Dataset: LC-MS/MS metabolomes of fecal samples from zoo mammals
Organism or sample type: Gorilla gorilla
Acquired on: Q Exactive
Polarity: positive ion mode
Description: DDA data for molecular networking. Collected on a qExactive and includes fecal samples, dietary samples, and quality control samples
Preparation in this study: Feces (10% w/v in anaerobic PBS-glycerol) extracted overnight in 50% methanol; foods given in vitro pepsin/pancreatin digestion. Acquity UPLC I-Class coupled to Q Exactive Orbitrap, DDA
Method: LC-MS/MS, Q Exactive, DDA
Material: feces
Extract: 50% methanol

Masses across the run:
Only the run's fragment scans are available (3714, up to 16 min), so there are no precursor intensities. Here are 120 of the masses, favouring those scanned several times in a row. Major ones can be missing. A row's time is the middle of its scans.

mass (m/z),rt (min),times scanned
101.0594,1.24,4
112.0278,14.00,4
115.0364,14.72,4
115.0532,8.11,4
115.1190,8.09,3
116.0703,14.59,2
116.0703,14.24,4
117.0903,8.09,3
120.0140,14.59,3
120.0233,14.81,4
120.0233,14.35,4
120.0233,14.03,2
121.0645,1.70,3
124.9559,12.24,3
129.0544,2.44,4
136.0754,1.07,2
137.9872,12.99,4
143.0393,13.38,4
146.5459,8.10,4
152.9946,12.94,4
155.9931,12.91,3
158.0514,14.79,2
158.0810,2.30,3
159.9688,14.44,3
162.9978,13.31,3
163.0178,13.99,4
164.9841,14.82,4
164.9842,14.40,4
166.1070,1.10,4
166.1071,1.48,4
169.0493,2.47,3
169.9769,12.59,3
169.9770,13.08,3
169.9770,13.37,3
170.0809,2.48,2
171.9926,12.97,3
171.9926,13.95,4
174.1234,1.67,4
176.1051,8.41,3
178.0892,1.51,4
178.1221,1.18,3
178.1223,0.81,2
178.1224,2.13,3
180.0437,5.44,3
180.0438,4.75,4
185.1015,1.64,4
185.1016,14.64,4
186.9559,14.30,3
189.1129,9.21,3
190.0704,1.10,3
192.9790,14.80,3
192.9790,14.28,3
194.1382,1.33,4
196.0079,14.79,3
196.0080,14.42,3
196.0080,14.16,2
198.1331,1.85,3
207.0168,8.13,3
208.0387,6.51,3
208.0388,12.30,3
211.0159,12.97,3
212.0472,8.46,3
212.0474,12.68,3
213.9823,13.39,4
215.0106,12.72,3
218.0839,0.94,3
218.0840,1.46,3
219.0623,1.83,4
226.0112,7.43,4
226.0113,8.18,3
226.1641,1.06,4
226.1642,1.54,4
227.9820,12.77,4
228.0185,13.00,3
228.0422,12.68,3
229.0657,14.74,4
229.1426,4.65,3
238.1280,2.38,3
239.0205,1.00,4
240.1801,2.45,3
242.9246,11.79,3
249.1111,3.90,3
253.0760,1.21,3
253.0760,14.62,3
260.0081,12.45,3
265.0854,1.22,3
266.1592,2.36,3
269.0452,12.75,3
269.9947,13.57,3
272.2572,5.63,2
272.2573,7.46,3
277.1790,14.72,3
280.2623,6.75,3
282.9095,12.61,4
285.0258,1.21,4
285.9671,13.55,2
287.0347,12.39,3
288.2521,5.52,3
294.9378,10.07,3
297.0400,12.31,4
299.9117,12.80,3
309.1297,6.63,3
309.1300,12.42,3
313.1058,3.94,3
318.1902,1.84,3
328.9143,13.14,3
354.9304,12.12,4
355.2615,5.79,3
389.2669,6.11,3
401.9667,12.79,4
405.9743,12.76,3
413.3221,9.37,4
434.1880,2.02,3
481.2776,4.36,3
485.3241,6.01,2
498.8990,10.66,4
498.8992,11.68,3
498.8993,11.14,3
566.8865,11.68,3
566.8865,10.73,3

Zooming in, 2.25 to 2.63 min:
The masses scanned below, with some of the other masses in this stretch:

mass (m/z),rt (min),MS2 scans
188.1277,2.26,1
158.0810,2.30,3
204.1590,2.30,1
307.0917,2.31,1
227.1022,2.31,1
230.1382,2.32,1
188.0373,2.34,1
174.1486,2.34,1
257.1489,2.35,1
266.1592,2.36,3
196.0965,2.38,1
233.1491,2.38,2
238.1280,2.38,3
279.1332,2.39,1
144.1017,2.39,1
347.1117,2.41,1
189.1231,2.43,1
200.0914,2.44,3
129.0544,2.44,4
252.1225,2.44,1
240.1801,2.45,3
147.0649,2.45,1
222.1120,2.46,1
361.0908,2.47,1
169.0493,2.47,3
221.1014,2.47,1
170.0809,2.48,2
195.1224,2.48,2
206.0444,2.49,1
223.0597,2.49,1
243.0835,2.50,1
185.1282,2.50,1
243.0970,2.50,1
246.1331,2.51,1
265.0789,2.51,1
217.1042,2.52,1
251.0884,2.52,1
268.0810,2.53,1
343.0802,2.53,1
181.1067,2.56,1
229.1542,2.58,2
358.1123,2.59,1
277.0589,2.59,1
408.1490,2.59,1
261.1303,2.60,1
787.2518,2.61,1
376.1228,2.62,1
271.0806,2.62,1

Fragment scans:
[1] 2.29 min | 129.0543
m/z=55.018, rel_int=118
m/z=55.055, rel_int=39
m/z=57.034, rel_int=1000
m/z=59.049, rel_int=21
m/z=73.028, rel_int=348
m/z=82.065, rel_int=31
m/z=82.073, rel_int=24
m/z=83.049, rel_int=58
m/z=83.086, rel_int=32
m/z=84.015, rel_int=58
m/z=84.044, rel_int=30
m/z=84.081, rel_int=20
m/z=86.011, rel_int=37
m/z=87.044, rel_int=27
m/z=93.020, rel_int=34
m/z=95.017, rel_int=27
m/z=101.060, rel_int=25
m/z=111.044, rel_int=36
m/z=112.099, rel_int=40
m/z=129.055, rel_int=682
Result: Composition C6H9O3+; not identified further.
Annotated peaks:
- 129.055 C6H9O3+ (precursor)
- 83.049 C5H7O+ loss of CH2O2
- 73.028 C3H5O2+ loss of C3H4O
- 57.034 C3H5O+ loss of C3H4O2
- 55.018 C3H3O+ loss of C3H6O2

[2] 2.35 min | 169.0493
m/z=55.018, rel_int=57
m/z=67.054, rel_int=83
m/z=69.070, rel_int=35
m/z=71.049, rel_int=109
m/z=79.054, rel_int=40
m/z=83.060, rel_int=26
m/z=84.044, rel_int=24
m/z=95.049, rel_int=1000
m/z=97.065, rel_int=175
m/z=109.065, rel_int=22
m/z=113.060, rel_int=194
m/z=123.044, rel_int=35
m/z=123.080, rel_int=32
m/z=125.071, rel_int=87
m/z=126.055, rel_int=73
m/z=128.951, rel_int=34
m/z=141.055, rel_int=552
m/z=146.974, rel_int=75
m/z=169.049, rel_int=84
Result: Composition C8H9O4+; not identified further.
Structure candidates for C8H8O4 [M+H]+, most likely first:
- Norcantharidin, O=C1OC(=O)C2C3CCC(O3)C12 (0.35)
- 8,10-dioxatricyclo[4.3.1.01,6]decane-7,9-dione, O=C1OC(=O)C23CCCCC12O3 (0.04)
- something else (0.61)
Annotated peaks:
- 169.049 C8H9O4+ (precursor)
- 141.055 C7H9O3+ loss of CO
- 113.060 C6H9O2+ loss of C2O2
- 97.065 C6H9O+ loss of C2O3
- 95.049 C6H7O+ loss of C2H2O3
- 71.049 C4H7O+ loss of C4H2O3
- 67.054 C5H7+ loss of C3H2O4
- 55.018 C3H3O+ loss of C5H6O3

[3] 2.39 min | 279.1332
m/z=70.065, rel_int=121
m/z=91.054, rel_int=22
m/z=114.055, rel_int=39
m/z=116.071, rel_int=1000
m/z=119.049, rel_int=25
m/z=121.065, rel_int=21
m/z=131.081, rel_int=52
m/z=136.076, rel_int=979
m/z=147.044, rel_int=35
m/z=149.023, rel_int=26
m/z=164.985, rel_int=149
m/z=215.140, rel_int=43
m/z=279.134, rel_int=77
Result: [M+H]+ of tyrosyl-proline (C14H18N2O4); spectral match. NC(Cc1ccc(O)cc1)C(=O)N1CCCC1C(=O)O. Compound class: Carboxylic acids and derivatives.
Annotated peaks:
- 279.134 C14H19N2O4+ (precursor)
- 147.044 C9H7O2+ loss of C5H12N2O2
- 136.076 C8H10NO+ tyrosine immonium
- 121.065 C8H9O+ loss of C6H10N2O3
- 119.049 C8H7O+ loss of C6H12N2O3
- 116.071 C5H10NO2+ (piece *N1CCCC1C(=O)O)
- 114.055 C5H8NO2+ (piece *N1CCCC1C(=O)O)
- 91.054 C7H7+ benzyl/tropylium
- 70.065 C4H8N+ pyrrolinium (proline/pyrrolidine immonium)

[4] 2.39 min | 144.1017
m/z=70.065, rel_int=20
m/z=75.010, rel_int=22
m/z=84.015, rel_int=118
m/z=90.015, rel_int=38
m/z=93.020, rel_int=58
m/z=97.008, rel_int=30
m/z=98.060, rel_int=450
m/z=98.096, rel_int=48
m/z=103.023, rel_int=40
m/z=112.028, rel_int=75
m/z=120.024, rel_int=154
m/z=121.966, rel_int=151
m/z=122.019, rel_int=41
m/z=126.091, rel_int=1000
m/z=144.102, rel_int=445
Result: Composition C7H14NO2+; not identified further.
Annotated peaks:
- 144.102 C7H14NO2+ (precursor)
- 126.091 C7H12NO+ loss of H2O
- 98.096 C6H12N+ loss of CH2O2
- 98.060 C5H8NO+ loss of C2H6O

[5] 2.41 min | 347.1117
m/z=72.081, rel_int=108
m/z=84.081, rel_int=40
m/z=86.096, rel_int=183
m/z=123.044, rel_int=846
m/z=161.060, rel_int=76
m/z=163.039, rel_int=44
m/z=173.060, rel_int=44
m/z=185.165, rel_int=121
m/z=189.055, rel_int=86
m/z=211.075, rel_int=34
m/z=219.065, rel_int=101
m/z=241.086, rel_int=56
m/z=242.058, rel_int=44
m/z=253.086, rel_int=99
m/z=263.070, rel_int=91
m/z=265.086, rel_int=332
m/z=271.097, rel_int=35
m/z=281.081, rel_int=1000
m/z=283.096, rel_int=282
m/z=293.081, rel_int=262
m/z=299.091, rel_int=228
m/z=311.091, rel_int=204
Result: Neutral losses: 2 H2O to 311.091, 3 H2O to 293.081, CH2O2 + H2O to 283.096. Fragments with one fitting formula: 123.044 C7H7O2+, 86.096 C5H12N+, 72.081 C4H10N+.

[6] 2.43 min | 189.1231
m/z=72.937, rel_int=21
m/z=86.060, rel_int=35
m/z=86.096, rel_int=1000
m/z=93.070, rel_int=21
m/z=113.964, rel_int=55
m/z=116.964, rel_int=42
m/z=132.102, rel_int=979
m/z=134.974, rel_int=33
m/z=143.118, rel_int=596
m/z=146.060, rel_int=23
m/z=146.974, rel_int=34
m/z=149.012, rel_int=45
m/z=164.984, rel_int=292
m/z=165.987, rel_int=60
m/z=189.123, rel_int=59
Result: Ion C8H17N2O3+, likely [M+H]+ of C8H16N2O3; structure open.
Structure candidates for C8H16N2O3 [M+H]+, most likely first:
- Gly-Ile, CCC(C)C(NC(=O)CN)C(=O)O (0.15)
- Gly-Leu, CC(C)CC(NC(=O)CN)C(=O)O (0.12)
- something else (0.73)
Annotated peaks:
- 189.123 C8H17N2O3+ (precursor)
- 143.118 C7H15N2O+ loss of CH2O2
- 132.102 C6H14NO2+ loss of C2H3NO
- 86.096 C5H12N+ loss of C3H5NO3

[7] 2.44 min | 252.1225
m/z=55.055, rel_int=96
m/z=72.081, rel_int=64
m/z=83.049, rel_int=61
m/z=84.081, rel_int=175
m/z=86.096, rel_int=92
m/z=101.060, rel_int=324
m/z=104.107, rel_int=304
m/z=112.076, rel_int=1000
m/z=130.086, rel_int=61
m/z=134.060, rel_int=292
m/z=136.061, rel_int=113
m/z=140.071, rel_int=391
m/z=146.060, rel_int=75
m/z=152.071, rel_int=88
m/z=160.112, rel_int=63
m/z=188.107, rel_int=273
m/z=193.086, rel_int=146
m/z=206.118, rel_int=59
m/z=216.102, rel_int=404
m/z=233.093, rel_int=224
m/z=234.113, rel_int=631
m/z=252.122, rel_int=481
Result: Ion C13H18NO4+, likely [M+H]+ of C13H17NO4; structure open. Class: Organooxygen compounds.
Structure candidates for C13H17NO4 [M+H]+, most likely first:
- O=C(O)CCCCNCC(=O)c1ccc(O)cc1 (in silico) (0.20)
- something else (0.80)
Annotated peaks:
- 252.122 C13H18NO4+ (precursor)
- 234.113 C13H16NO3+ loss of H2O
- 216.102 C13H14NO2+ loss of 2 H2O
- 206.118 C12H16NO2+ loss of CH2O2
- 193.086 C11H13O3+ loss of C2H5NO
- 188.107 C12H14NO+ loss of CH2O2 + H2O
- 160.112 C11H14N+ loss of C2H4O4
- 152.071 C8H10NO2+ loss of C5H8O2
- 146.060 C9H8NO+ loss of C4H10O3
- 140.071 C7H10NO2+ loss of C6H8O2
- 136.061 C4H10NO4+ loss of C9H8
- 134.060 C8H8NO+ loss of C5H10O3
- 130.086 C6H12NO2+ loss of C7H6O2
- 112.076 C6H10NO+ loss of C7H8O3
- 104.107 C5H14NO+ loss of C8H4O3
- 101.060 C5H9O2+ loss of C8H9NO2
- 86.096 C5H12N+ loss of C8H6O4
- 84.081 C5H10N+ loss of C8H8O4
- 83.049 C5H7O+ loss of C8H11NO3
- 72.081 C4H10N+ loss of C9H8O4
- 55.055 C4H7+ loss of C9H11NO4

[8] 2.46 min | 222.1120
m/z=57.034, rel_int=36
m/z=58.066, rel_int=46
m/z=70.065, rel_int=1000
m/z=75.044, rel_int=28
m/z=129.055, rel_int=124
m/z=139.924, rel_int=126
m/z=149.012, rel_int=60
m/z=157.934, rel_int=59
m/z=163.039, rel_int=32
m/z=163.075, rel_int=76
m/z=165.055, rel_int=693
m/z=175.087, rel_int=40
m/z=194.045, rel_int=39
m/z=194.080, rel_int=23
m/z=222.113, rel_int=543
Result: Best ion formula, uncertain: C12H16NO3+.
Annotated peaks:
- 222.113 C12H16NO3+ (precursor)
- 165.055 C9H9O3+ loss of C3H7N
- 163.075 C10H11O2+ loss of C2H5NO
- 129.055 C6H9O3+ loss of C6H7N
- 70.065 C4H8N+ loss of C8H8O3
- 58.066 C3H8N+ loss of C9H8O3

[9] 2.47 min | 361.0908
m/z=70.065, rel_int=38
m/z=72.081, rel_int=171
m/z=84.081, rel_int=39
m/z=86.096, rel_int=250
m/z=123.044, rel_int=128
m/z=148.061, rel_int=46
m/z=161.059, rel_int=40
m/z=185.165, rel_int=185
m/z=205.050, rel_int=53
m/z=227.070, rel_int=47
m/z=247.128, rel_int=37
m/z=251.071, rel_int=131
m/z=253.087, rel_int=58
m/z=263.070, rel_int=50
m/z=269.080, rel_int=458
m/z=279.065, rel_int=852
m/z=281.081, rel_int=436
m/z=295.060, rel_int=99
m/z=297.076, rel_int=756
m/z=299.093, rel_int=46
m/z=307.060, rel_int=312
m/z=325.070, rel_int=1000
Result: Neutral losses: 2 H2O to 325.070, 3 H2O to 307.060, CH2O2 + H2O to 297.076. Fragments with one fitting formula: 123.044 C7H7O2+, 86.096 C5H12N+, 72.081 C4H10N+.

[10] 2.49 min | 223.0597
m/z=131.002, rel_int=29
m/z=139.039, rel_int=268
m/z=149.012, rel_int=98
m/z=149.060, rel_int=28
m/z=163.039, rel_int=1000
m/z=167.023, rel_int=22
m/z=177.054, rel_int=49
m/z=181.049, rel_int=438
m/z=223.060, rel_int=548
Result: Composition C11H11O5+; not identified further.
Annotated peaks:
- 223.060 C11H11O5+ (precursor)
- 181.049 C9H9O4+ loss of C2H2O
- 177.054 C10H9O3+ loss of CH2O2
- 163.039 C9H7O3+ loss of C2H4O2
- 139.039 C7H7O3+ loss of C4H4O2

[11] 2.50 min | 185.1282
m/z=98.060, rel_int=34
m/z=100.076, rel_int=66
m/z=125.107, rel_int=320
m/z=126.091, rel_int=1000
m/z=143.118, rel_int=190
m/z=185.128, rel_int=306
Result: Composition C9H17N2O2+; not identified further.
Annotated peaks:
- 185.128 C9H17N2O2+ (precursor)
- 143.118 C7H15N2O+ loss of C2H2O
- 126.091 C7H12NO+ loss of C2H5NO
- 125.107 C7H13N2+ loss of C2H4O2
- 100.076 C5H10NO+ loss of C4H7NO

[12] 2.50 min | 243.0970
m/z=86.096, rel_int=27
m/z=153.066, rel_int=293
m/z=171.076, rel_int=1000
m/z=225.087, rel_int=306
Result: Composition C10H15N2O5+; not identified further.
Annotated peaks:
- 225.087 C10H13N2O4+ loss of H2O
- 171.076 C7H11N2O3+ loss of C3H4O2
- 153.066 C7H9N2O2+ loss of C3H6O3

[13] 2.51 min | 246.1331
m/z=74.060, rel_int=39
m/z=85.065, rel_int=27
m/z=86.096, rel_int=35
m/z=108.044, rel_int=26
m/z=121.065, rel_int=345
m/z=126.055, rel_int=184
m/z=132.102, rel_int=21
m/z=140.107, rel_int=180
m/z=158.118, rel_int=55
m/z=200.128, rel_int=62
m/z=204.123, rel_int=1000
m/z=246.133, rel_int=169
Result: Ion C11H20NO5+, likely [M+H]+ of C11H19NO5; structure open. Class: Carboxylic acids and derivatives.
Annotated peaks:
- 246.133 C11H20NO5+ (precursor)
- 204.123 C9H18NO4+ loss of C2H2O
- 200.128 C10H18NO3+ loss of CH2O2
- 158.118 C8H16NO2+ loss of C3H4O3
- 140.107 C8H14NO+ loss of C3H6O4
- 126.055 C6H8NO2+ loss of C5H12O3
- 121.065 C8H9O+

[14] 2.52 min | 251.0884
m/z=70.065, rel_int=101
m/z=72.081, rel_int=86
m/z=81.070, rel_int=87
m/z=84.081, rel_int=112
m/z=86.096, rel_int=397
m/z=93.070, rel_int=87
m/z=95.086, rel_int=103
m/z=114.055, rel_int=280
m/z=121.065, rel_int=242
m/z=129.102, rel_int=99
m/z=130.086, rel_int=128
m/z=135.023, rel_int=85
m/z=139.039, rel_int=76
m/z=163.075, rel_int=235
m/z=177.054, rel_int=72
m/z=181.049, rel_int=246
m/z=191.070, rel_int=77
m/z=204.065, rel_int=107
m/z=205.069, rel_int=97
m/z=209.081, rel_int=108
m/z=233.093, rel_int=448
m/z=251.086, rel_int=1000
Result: Fragments with one fitting formula: 139.039 C7H7O3+, 130.086 C6H12NO2+, 129.102 C6H13N2O+, 121.065 C8H9O+, 114.055 C5H8NO2+, 95.086 C7H11+, 93.070 C7H9+, 81.070 C6H9+.

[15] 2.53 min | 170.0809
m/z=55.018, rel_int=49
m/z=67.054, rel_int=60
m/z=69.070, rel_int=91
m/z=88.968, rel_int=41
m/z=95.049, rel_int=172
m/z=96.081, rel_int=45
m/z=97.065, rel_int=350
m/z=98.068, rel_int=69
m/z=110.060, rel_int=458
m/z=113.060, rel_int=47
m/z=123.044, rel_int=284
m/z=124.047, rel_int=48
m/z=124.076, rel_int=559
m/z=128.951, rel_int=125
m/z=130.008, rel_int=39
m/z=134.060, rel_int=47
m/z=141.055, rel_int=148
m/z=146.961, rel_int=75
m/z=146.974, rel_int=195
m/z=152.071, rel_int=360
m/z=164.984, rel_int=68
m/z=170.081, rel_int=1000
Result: Composition C8H12NO3+; not identified further.
Annotated peaks:
- 170.081 C8H12NO3+ (precursor)
- 152.071 C8H10NO2+ loss of H2O
- 141.055 C7H9O3+ loss of CH3N
- 134.060 C8H8NO+ loss of 2 H2O
- 124.076 C7H10NO+ loss of CH2O2
- 123.044 C7H7O2+ loss of CH5NO
- 113.060 C6H9O2+ loss of C2H3NO
- 110.060 C6H8NO+ loss of C2H4O2
- 97.065 C6H9O+ loss of C2H3NO2
- 96.081 C6H10N+ loss of C2H2O3
- 95.049 C6H7O+ loss of C2H5NO2
- 69.070 C5H9+ loss of C3H3NO3
- 67.054 C5H7+ loss of C3H5NO3
- 55.018 C3H3O+ loss of C5H9NO2

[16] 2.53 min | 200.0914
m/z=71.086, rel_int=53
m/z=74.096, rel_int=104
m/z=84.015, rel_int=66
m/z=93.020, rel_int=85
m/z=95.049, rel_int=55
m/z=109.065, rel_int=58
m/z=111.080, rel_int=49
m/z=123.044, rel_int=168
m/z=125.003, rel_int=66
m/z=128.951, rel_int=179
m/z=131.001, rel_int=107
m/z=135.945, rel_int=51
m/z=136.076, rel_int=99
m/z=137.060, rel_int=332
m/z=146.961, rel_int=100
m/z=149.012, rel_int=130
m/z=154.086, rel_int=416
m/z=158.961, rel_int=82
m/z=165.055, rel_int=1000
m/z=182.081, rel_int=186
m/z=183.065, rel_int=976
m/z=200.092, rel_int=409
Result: Best ion formula, uncertain: C9H14NO4+.
Annotated peaks:
- 200.092 C9H14NO4+ (precursor)
- 183.065 C9H11O4+ loss of NH3
- 182.081 C9H12NO3+ loss of H2O
- 165.055 C9H9O3+ loss of H2O + NH3
- 154.086 C8H12NO2+ loss of CH2O2
- 137.060 C8H9O2+ loss of CH5NO2
- 136.076 C8H10NO+ loss of CH2O2 + H2O
- 123.044 C7H7O2+ loss of C2H7NO2
- 111.080 C7H11O+ loss of C2H3NO3
- 109.065 C7H9O+ loss of C2H5NO3
- 95.049 C6H7O+ loss of C3H7NO3
- 71.086 C5H11+ loss of C4H3NO4

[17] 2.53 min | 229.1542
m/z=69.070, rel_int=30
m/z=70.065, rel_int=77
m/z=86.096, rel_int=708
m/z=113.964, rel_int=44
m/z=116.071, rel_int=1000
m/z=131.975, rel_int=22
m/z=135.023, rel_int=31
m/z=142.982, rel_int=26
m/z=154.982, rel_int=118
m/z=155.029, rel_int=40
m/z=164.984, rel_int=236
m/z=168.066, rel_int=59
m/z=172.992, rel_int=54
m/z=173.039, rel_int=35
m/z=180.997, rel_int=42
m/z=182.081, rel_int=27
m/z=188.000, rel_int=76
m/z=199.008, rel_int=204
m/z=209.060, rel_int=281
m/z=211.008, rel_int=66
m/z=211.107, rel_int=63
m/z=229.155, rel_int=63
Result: Ion C11H21N2O3+, likely [M+H]+ of C11H20N2O3; structure open. Class: Carboxylic acids and derivatives.
Structure candidates for C11H20N2O3 [M+H]+, most likely first:
- Leucylproline, CC(C)CC(N)C(=O)N1CCCC1C(=O)O (0.18)
- H-Ile-Pro-OH, CCC(C)C(N)C(=O)N1CCCC1C(=O)O (0.12)
- something else (0.70)
Annotated peaks:
- 229.155 C11H21N2O3+ (precursor)
- 116.071 C5H10NO2+ loss of C6H11NO
- 86.096 C5H12N+ loss of C6H9NO3
- 70.065 C4H8N+ loss of C7H13NO3

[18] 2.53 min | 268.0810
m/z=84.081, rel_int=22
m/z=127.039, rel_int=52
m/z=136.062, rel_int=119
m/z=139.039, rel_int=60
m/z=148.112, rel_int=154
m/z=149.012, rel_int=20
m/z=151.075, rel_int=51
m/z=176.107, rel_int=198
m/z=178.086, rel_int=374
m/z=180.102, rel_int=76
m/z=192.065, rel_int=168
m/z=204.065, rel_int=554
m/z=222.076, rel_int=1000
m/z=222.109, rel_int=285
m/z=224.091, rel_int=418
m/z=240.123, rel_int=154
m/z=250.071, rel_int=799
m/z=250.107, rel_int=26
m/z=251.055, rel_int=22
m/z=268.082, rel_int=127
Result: Ion C12H14NO6+, likely [M+H]+ of C12H13NO6; structure open.
Annotated peaks:
- 268.082 C12H14NO6+ (precursor)
- 250.071 C12H12NO5+ loss of H2O
- 224.091 C11H14NO4+ loss of CO2
- 222.076 C11H12NO4+ loss of CH2O2
- 204.065 C11H10NO3+ loss of CH2O2 + H2O
- 192.065 C10H10NO3+ loss of C2H4O3
- 180.102 C10H14NO2+ loss of C2O4
- 178.086 C10H12NO2+ loss of C2H2O4
- 151.075 C9H11O2+ loss of C3H3NO4
- 139.039 C7H7O3+ loss of C5H7NO3
- 127.039 C6H7O3+ loss of C6H7NO3

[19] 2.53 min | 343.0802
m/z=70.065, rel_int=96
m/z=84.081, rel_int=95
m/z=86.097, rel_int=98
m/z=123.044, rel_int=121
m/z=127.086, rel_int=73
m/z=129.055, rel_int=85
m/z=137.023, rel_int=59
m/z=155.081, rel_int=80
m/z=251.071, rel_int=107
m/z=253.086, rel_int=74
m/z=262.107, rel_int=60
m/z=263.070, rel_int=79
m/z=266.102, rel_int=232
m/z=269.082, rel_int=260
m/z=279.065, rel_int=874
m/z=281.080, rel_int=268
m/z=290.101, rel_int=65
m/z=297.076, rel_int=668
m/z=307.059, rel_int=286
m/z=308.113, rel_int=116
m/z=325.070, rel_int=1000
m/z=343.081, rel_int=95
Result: Composition C18H15O7+; not identified further.
Annotated peaks:
- 343.081 C18H15O7+ (precursor)
- 325.070 C18H13O6+ loss of H2O
- 307.059 C18H11O5+ loss of 2 H2O
- 297.076 C17H13O5+ loss of CH2O2
- 281.080 C17H13O4+ loss of CH2O3
- 279.065 C17H11O4+ loss of CH2O2 + H2O
- 269.082 C16H13O4+ loss of C2H2O3
- 263.070 C17H11O3+ loss of CH4O4
- 253.086 C16H13O3+ loss of C2H2O4
- 251.071 C16H11O3+ loss of C2H4O4
- 137.023 C7H5O3+
- 129.055 C6H9O3+
- 123.044 C7H7O2+

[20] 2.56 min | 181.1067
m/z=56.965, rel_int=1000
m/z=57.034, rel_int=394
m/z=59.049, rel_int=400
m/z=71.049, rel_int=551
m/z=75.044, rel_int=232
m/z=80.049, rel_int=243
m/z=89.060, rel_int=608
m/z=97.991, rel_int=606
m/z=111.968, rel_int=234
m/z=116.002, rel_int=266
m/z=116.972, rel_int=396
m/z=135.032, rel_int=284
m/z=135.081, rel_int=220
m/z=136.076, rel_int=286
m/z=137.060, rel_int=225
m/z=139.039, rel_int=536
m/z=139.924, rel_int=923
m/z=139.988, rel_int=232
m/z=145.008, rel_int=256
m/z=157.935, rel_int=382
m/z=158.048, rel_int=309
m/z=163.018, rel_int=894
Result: Ion C7H17O5+, likely [M+H]+ of C7H16O5; structure open. Much of the strong signal is not assigned to this ion.

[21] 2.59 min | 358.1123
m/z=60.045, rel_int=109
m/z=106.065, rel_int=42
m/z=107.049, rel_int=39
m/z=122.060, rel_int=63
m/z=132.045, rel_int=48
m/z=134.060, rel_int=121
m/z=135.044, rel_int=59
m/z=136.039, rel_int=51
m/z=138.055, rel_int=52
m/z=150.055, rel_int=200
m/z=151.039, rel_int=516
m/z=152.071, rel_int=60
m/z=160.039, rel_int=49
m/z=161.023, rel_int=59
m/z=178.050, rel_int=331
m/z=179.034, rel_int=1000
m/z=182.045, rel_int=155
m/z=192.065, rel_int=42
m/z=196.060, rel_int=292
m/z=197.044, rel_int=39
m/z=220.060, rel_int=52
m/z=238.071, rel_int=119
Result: Composition C15H20NO9+; not identified further. Class: Carboxylic acids and derivatives.
Annotated peaks:
- 238.071 C11H12NO5+ loss of C4H8O4
- 220.060 C11H10NO4+ loss of C4H10O5
- 196.060 C9H10NO4+ loss of C6H10O5
- 192.065 C10H10NO3+ loss of C5H10O6
- 182.045 C8H8NO4+ loss of C7H12O5
- 179.034 C9H7O4+ loss of C6H13NO5
- 178.050 C9H8NO3+ loss of C6H12O6
- 161.023 C9H5O3+ loss of C6H15NO6
- 160.039 C9H6NO2+ loss of C6H14O7
- 152.071 C8H10NO2+
- 151.039 C8H7O3+
- 150.055 C8H8NO2+
- 138.055 C7H8NO2+
- 136.039 C7H6NO2+
- 135.044 C8H7O2+
- 134.060 C8H8NO+
- 132.045 C8H6NO+
- 122.060 C7H8NO+
- 106.065 C7H8N+
- 60.045 C2H6NO+

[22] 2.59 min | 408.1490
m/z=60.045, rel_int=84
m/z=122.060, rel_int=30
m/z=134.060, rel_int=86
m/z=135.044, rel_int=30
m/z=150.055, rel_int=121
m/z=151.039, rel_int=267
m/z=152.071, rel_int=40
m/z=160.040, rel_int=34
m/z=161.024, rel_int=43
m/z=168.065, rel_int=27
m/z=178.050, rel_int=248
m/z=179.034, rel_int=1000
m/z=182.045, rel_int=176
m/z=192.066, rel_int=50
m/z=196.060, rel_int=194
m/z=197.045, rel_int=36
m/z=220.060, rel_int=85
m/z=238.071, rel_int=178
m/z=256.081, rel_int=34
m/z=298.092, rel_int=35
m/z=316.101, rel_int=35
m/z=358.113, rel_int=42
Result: Composition C16H26NO11+; not identified further.
Annotated peaks:
- 358.113 C15H20NO9+
- 220.060 C11H10NO4+
- 196.060 C9H10NO4+
- 192.066 C10H10NO3+
- 182.045 C8H8NO4+
- 179.034 C9H7O4+
- 178.050 C9H8NO3+
- 161.024 C9H5O3+
- 151.039 C8H7O3+
- 150.055 C8H8NO2+
- 134.060 C8H8NO+
- 60.045 C2H6NO+

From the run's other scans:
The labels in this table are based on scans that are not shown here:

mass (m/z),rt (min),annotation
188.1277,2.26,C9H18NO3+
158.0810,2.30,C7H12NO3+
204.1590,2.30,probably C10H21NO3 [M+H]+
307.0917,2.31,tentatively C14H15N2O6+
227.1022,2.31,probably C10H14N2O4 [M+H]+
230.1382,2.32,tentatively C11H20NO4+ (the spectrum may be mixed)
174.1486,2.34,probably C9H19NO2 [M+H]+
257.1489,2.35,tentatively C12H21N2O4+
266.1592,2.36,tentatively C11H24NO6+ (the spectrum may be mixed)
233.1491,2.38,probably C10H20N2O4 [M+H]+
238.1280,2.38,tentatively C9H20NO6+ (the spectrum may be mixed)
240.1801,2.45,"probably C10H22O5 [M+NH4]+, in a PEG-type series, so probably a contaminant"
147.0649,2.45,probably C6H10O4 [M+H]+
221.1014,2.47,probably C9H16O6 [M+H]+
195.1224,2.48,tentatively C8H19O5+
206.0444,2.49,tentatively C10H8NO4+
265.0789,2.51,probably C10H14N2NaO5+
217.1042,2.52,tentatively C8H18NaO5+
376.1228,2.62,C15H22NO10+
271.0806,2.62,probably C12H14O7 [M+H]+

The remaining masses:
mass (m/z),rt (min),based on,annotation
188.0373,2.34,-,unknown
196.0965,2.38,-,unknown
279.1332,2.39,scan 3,"putatively tyrosyl-proline, C14H18N2O4 [M+H]+"
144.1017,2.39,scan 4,C7H14NO2+
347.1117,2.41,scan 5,unknown
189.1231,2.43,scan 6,probably C8H16N2O3 [M+H]+
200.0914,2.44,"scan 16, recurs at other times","tentatively C9H14NO4+ (perhaps background, or a peak's tail)"
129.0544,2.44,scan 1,C6H9O3+
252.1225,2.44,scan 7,probably C13H17NO4 [M+H]+
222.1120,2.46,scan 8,tentatively C12H16NO3+
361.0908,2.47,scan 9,unknown
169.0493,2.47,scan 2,C8H9O4+
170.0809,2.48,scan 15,C8H12NO3+
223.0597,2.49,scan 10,C11H11O5+
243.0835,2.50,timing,probably [M+Na]+ of the molecule that gives 221.1014 (C9H16O6)
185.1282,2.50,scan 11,C9H17N2O2+
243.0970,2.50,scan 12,C10H15N2O5+
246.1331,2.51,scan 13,probably C11H19NO5 [M+H]+
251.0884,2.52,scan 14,unknown
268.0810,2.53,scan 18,probably C12H13NO6 [M+H]+
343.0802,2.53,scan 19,C18H15O7+
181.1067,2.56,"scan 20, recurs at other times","probably C7H16O5 [M+H]+ (the spectrum may be mixed) (perhaps background, or a peak's tail)"
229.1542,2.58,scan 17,probably C11H20N2O3 [M+H]+
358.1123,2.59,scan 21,C15H20NO9+
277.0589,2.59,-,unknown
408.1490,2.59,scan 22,C16H26NO11+
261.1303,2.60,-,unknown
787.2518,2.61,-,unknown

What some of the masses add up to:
- At 2.47 min, 2 masses probably come from one molecule, C9H16O6: 221.1014 [M+H]+ and 243.0835 [M+Na]+.